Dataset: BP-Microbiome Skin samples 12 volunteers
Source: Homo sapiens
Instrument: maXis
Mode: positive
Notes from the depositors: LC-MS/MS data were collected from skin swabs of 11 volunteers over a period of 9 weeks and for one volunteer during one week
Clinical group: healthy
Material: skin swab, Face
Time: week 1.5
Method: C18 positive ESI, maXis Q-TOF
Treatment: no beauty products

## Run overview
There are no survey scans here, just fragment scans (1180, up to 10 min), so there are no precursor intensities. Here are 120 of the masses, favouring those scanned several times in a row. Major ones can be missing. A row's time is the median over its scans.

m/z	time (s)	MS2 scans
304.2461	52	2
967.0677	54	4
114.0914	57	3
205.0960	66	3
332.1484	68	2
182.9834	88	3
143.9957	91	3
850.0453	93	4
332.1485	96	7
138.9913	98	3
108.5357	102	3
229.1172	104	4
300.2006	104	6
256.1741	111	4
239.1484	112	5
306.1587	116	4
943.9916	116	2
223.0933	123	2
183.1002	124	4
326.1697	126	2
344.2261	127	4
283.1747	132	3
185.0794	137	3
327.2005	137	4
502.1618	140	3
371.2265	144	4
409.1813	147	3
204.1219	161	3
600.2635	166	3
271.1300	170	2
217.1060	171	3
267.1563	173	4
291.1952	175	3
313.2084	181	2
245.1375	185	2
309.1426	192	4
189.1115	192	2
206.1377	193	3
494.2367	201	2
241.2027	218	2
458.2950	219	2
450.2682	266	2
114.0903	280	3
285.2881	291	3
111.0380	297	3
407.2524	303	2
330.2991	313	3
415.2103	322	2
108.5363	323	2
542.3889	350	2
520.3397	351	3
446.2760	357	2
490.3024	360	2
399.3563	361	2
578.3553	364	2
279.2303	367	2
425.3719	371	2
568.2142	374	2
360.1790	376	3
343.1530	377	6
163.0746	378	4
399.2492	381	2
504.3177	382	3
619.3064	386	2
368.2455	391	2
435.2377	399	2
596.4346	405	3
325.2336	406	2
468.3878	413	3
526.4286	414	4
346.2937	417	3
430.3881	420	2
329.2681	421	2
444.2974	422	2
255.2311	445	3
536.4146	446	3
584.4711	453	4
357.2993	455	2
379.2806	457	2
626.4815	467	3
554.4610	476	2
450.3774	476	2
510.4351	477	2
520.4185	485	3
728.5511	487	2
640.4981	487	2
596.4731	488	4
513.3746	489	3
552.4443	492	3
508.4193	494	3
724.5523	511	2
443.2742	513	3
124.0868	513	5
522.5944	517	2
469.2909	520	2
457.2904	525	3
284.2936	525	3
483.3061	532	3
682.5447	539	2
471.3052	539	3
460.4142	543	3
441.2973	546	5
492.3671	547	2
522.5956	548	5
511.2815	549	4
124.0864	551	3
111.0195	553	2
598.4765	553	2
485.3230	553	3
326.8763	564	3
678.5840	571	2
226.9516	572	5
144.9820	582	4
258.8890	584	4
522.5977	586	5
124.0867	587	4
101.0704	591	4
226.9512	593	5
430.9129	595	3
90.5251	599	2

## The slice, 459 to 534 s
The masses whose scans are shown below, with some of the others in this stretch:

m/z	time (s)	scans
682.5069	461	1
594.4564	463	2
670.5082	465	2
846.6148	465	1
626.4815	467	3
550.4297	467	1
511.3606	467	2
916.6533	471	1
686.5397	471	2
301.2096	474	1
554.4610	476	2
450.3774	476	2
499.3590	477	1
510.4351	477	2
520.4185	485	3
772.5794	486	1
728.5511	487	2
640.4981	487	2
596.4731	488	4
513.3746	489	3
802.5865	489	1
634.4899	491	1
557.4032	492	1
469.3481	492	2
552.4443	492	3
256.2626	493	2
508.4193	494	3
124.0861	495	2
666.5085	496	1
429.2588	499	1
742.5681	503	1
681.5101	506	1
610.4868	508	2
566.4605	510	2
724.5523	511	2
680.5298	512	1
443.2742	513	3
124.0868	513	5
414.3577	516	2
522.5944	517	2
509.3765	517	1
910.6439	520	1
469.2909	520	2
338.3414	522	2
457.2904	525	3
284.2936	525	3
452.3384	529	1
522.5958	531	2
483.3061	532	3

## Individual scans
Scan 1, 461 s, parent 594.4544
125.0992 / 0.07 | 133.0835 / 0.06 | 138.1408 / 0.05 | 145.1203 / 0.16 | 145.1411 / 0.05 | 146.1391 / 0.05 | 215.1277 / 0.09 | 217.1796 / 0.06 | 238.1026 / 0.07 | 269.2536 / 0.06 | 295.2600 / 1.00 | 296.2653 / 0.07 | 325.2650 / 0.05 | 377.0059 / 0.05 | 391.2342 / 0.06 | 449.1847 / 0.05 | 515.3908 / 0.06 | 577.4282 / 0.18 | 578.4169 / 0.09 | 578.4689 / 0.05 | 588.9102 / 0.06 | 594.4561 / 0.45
Neutral losses: NH3 to 577.4282. Small ions: 146.1391 C5H16N5+. Formula: undetermined. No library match.

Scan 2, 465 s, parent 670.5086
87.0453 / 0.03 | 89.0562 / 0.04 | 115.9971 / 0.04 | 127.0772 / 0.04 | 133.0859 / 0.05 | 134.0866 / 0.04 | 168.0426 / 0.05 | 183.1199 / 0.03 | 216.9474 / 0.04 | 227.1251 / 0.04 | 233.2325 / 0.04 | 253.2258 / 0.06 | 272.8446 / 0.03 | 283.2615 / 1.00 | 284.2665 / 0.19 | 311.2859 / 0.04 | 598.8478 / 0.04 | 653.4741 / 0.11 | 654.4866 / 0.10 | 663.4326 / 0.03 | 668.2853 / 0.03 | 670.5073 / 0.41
[M+NH4]+ of C34H68O11; a weak lead is CCCCCCCCCCCCCCCC(=O)OCCOCCOCCOCCOCCOCCOCCOCCOCCO or something close to it. Class: Fatty Acyls. A better scan would help confirm this.
Fragment ions:
- m/z 133.0859 C6H13O3+
- m/z 283.2615 C18H35O2+
- m/z 670.5073 precursor

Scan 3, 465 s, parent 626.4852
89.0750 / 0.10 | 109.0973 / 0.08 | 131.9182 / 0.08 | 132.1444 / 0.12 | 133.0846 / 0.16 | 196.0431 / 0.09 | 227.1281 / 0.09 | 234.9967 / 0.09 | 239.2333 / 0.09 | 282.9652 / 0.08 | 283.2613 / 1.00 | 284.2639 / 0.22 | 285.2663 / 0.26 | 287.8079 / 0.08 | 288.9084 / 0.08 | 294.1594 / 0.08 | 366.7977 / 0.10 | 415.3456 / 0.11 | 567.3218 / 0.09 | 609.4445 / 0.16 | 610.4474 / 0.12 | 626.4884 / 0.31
[M+NH4]+ of C32H64O10; a weak lead is CCCCCCCCCCCCCCCC(=O)OCCOCCOCCOCCOCCOCCOCCOCCO or something close to it. A better scan would help confirm this.
Fragment ions:
- m/z 133.0846 C6H13O3+
- m/z 227.1281 C12H19O4+
- m/z 283.2613 C18H35O2+
- m/z 610.4474 C31H64NO10+
- m/z 626.4884 precursor

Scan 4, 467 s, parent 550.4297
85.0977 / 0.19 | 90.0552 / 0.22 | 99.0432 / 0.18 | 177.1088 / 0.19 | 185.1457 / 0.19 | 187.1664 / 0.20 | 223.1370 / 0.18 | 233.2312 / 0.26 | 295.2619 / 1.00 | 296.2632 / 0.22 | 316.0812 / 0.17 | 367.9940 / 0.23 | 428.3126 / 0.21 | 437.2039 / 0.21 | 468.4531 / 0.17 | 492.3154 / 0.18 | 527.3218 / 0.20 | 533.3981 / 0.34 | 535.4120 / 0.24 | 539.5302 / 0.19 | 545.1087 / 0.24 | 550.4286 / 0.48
Small ions: 90.0552 C3H8NO2+. Formula: undetermined. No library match.

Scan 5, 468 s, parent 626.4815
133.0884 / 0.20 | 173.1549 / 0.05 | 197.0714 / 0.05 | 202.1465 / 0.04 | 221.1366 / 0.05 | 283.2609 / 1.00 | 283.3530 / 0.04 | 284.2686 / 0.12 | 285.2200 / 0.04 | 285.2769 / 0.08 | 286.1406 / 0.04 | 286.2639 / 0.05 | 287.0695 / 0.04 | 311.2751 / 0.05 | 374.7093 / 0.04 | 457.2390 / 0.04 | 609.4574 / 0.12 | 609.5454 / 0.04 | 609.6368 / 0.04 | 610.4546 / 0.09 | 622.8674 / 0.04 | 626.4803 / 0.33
Likely CCCCCCCCCCCCCCCC(=O)OCCOCCOCCOCCOCCOCCOCCOCCO or a close isomer (C32H64O10, [M+NH4]+). Class: Fatty Acyls. A better scan would help confirm this.
Fragment ions:
- m/z 173.1549 C10H21O2+
- m/z 221.1366 C10H21O5+
- m/z 283.2609 C18H35O2+
- m/z 285.2200 C20H29O+
- m/z 285.2769 C18H37O2+
- m/z 311.2751 C23H35+
- m/z 609.4574 C32H65O10+
- m/z 610.4546 C31H64NO10+
- m/z 626.4803 precursor

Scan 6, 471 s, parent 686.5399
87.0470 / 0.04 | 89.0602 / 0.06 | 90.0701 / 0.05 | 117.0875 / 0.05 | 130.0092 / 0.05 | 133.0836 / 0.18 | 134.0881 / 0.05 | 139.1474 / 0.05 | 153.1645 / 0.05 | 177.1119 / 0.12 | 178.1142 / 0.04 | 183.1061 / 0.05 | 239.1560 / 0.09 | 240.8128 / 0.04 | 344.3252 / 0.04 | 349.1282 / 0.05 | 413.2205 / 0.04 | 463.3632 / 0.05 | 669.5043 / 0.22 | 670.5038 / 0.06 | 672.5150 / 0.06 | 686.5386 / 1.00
Ion formula probably C35H76NO11+. A better scan would help confirm this.

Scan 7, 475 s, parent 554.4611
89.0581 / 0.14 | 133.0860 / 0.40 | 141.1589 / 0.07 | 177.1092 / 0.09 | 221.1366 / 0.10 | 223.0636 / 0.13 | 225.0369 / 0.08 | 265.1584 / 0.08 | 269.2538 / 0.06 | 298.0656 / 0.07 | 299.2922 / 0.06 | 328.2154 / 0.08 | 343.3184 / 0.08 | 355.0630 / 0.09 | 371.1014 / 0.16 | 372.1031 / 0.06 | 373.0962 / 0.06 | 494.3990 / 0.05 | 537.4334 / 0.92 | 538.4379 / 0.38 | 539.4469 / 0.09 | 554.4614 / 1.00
Ion formula probably C29H64NO8+. This ion alone may not settle the call.
Fragment ions:
- m/z 299.2922 C19H39O2+
- m/z 537.4334 C29H61O8+
- m/z 554.4614 precursor

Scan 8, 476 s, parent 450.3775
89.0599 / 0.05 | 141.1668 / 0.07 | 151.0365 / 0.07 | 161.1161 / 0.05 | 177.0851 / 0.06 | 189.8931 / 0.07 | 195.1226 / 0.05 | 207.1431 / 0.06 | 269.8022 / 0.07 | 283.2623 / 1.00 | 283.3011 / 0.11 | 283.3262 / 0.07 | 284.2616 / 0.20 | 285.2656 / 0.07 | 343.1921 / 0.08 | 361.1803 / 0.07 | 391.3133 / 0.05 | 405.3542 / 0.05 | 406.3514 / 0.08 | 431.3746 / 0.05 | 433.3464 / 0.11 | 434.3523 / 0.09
Composition C24H52NO6+; not identified further. A better scan would help confirm this. Much of the strong signal is not assigned to this ion.

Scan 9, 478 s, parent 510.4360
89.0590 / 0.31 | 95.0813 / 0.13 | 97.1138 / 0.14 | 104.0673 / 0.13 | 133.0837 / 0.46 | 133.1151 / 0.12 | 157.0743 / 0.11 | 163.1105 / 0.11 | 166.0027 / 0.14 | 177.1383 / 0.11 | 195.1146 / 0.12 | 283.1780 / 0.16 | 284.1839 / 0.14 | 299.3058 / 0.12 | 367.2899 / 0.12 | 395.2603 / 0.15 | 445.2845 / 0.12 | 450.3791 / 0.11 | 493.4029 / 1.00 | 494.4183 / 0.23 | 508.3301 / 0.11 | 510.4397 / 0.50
Composition C27H60NO7+; not identified further. A better scan would help confirm this.

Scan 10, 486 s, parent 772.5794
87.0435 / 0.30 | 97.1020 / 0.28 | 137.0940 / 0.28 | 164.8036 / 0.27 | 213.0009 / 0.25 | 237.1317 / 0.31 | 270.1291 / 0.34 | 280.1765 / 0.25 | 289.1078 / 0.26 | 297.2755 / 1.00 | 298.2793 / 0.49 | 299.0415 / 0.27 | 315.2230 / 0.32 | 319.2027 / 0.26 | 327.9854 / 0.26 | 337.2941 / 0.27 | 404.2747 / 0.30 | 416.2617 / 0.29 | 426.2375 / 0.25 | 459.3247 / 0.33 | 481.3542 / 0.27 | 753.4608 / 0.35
Small ions: 97.1020 C7H13+, 87.0435 C4H7O2+. Formula: undetermined. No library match.

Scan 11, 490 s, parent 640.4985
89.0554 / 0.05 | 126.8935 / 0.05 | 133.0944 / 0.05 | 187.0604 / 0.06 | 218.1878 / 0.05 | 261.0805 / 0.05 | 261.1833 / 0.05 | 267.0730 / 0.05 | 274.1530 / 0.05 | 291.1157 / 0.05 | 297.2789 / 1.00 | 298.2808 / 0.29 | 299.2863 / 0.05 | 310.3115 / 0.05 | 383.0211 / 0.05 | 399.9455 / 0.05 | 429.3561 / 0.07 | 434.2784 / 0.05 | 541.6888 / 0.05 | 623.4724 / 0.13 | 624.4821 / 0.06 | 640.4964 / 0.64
Ion C33H70NO10+, likely [M+NH4]+ of C33H66O10; structure open. A better scan would help confirm this.
Ranked candidates for C33H66O10 [M+NH4]+:
- 0.16 CCCCCCCCCCCCCCCCC(=O)OCCOCCOCCOCCOCCOCCOCCOCCO (in silico)
- 0.84 something else
Fragment ions:
- m/z 187.0604 C8H11O5+
- m/z 261.0805 C7H17O10+
- m/z 261.1833 C17H25O2+
- m/z 297.2789 C19H37O2+
- m/z 310.3115 C20H40NO+
- m/z 623.4724 C33H67O10+
- m/z 640.4964 precursor

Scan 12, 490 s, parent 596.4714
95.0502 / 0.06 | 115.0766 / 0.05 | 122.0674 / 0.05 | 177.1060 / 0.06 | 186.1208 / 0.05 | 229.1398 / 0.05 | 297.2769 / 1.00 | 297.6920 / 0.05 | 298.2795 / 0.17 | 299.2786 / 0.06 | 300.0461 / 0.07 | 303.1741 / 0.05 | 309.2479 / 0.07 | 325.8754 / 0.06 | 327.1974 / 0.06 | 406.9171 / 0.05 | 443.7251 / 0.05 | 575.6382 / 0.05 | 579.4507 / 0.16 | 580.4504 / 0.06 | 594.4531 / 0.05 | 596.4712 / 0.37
Small ions: 115.0766 C6H11O2+, 95.0502 C6H7O+. Formula: undetermined. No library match.

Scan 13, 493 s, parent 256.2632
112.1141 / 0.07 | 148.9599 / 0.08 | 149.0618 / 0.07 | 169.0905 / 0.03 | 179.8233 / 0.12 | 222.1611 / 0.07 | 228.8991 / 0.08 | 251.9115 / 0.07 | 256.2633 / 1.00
Ion formula probably C16H34NO+. A better scan would help confirm this.

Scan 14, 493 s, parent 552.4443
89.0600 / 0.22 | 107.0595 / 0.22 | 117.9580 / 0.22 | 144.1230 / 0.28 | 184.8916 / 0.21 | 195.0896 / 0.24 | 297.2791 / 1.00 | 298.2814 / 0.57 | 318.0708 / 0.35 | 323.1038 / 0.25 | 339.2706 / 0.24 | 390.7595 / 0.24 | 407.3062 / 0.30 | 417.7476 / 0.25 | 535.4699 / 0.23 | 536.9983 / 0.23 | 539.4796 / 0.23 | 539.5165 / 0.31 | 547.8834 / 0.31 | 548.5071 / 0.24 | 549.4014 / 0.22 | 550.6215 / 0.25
Small ions: 144.1230 C5H14N5+, 89.0600 C4H9O2+. Formula: undetermined. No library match.

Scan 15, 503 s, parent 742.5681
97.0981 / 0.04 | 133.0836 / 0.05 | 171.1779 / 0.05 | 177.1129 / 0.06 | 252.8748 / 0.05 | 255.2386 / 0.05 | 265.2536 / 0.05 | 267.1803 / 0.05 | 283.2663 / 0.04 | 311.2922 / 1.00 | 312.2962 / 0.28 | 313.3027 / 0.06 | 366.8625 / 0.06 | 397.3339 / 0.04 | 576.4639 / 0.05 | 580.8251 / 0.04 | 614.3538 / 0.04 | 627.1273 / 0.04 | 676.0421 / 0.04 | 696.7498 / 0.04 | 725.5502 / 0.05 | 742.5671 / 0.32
Formula candidates: C40H82NNaO7P+, score 0.15. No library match.

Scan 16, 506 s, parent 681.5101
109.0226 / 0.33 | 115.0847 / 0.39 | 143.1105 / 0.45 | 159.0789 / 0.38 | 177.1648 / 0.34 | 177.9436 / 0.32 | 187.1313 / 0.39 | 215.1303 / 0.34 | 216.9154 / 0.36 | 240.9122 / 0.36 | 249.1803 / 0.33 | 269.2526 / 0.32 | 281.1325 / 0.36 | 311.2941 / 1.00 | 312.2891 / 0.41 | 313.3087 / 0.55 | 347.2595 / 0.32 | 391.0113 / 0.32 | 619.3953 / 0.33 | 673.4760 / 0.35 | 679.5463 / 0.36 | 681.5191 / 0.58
Ion formula probably C36H73O11+. This ion alone may not settle the call. Much of the strong signal is not assigned to this ion.

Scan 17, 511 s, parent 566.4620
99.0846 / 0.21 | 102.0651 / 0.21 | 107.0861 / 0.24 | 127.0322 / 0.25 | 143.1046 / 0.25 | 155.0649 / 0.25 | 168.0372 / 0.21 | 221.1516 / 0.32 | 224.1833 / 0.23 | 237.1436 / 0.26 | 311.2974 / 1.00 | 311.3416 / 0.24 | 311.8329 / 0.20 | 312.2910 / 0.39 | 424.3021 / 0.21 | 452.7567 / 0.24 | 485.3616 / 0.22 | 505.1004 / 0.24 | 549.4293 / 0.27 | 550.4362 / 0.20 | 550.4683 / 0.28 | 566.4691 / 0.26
Small ions: 107.0861 C8H11+, 102.0651 C3H8N3O+. Formula: undetermined. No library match.

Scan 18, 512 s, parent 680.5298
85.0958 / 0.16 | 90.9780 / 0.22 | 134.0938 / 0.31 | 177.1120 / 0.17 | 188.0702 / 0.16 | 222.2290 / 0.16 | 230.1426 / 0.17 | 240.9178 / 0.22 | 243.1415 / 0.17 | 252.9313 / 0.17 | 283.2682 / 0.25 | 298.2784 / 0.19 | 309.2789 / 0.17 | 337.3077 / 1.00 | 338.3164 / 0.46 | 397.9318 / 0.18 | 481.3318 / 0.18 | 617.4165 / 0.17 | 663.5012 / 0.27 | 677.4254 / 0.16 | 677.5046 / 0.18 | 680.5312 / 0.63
Ion formula probably C36H74NO10+. This ion alone may not settle the call.

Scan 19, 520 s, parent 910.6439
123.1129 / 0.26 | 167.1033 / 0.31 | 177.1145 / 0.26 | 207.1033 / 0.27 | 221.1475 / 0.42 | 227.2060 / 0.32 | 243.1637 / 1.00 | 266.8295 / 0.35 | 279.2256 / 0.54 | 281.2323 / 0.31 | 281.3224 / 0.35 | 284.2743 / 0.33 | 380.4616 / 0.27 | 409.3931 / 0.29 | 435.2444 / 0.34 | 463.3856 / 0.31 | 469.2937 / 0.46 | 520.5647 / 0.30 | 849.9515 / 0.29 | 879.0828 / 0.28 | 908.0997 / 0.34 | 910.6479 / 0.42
Ion formula probably C54H88NO10+. This ion alone may not settle the call.

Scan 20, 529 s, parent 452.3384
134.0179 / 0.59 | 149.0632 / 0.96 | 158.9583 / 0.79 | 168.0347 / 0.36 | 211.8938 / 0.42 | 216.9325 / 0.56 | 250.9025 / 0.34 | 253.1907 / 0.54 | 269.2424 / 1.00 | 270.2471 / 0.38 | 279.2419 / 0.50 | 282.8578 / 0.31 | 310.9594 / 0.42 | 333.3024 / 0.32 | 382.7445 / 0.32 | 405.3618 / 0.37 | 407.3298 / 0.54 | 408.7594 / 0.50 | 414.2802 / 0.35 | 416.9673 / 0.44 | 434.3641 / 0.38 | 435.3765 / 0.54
Ion formula probably C26H46NO5+. A better scan would help confirm this. Much of the strong signal is not assigned to this ion.

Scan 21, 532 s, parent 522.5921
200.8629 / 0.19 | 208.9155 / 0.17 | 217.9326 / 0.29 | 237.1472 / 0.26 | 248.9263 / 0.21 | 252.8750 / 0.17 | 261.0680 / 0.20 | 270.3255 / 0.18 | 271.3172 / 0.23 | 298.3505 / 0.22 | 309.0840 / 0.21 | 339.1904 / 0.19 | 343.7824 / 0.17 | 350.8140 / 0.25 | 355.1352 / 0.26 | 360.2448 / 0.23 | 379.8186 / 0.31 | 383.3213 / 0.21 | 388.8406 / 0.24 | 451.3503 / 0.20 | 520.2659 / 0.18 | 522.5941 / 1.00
Ion formula probably C36H76N+. A better scan would help confirm this. Much of the strong signal is not assigned to this ion.

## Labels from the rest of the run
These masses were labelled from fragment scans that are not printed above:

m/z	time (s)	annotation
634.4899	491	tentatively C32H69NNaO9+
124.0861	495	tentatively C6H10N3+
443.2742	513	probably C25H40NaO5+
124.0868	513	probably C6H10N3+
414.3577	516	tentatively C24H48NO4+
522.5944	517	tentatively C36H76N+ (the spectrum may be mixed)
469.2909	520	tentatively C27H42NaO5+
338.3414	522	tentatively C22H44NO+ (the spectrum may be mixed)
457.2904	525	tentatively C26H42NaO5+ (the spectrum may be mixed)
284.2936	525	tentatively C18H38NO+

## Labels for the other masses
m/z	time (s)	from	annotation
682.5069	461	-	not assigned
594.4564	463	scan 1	not assigned
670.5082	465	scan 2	tentatively CCCCCCCCCCCCCCCC(=O)OCCOCCOCCOCCOCCOCCOCCOCCOCCO or an isomer, C34H68O11 [M+NH4]+, usually a lab contaminant
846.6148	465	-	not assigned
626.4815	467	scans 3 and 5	likely CCCCCCCCCCCCCCCC(=O)OCCOCCOCCOCCOCCOCCOCCOCCO or an isomer, C32H64O10 [M+NH4]+, usually a lab contaminant
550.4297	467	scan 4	not assigned
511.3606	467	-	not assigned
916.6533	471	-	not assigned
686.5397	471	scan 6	tentatively C35H76NO11+, in a PEG-type series, so probably a contaminant
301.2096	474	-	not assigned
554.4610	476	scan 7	tentatively C29H64NO8+, in a PEG-type series, so probably a contaminant
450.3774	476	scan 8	probably C24H52NO6+ (the spectrum may be mixed), in a PEG-type series, so probably a contaminant
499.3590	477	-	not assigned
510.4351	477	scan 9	probably C27H60NO7+, in a PEG-type series, so probably a contaminant
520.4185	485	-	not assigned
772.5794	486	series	probably a PEG-type polymer or detergent, one of a series with steps of C2H4O
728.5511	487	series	probably a PEG-type polymer or detergent, one of a series with steps of C2H4O
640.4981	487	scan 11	probably C33H66O10 [M+NH4]+, in a PEG-type series, so probably a contaminant
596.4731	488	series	probably a PEG-type polymer or detergent, one of a series with steps of C2H4O
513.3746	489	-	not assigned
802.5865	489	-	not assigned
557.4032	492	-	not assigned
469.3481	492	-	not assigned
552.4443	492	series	probably a PEG-type polymer or detergent, one of a series with steps of C2H4O
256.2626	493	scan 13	tentatively C16H34NO+
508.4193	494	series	probably a PEG-type polymer or detergent, one of a series with steps of C2H4O
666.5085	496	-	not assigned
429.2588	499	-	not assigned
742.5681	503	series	probably a PEG-type polymer or detergent, one of a series with steps of C2H4O
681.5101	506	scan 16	tentatively C36H73O11+ (the spectrum may be mixed)
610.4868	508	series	probably a PEG-type polymer or detergent, one of a series with steps of C2H4O
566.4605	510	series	probably a PEG-type polymer or detergent, one of a series with steps of C2H4O
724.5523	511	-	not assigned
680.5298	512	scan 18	tentatively C36H74NO10+
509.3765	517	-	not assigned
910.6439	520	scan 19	tentatively C54H88NO10+
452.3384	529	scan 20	tentatively C26H46NO5+ (the spectrum may be mixed)
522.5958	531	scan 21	tentatively C36H76N+ (the spectrum may be mixed)
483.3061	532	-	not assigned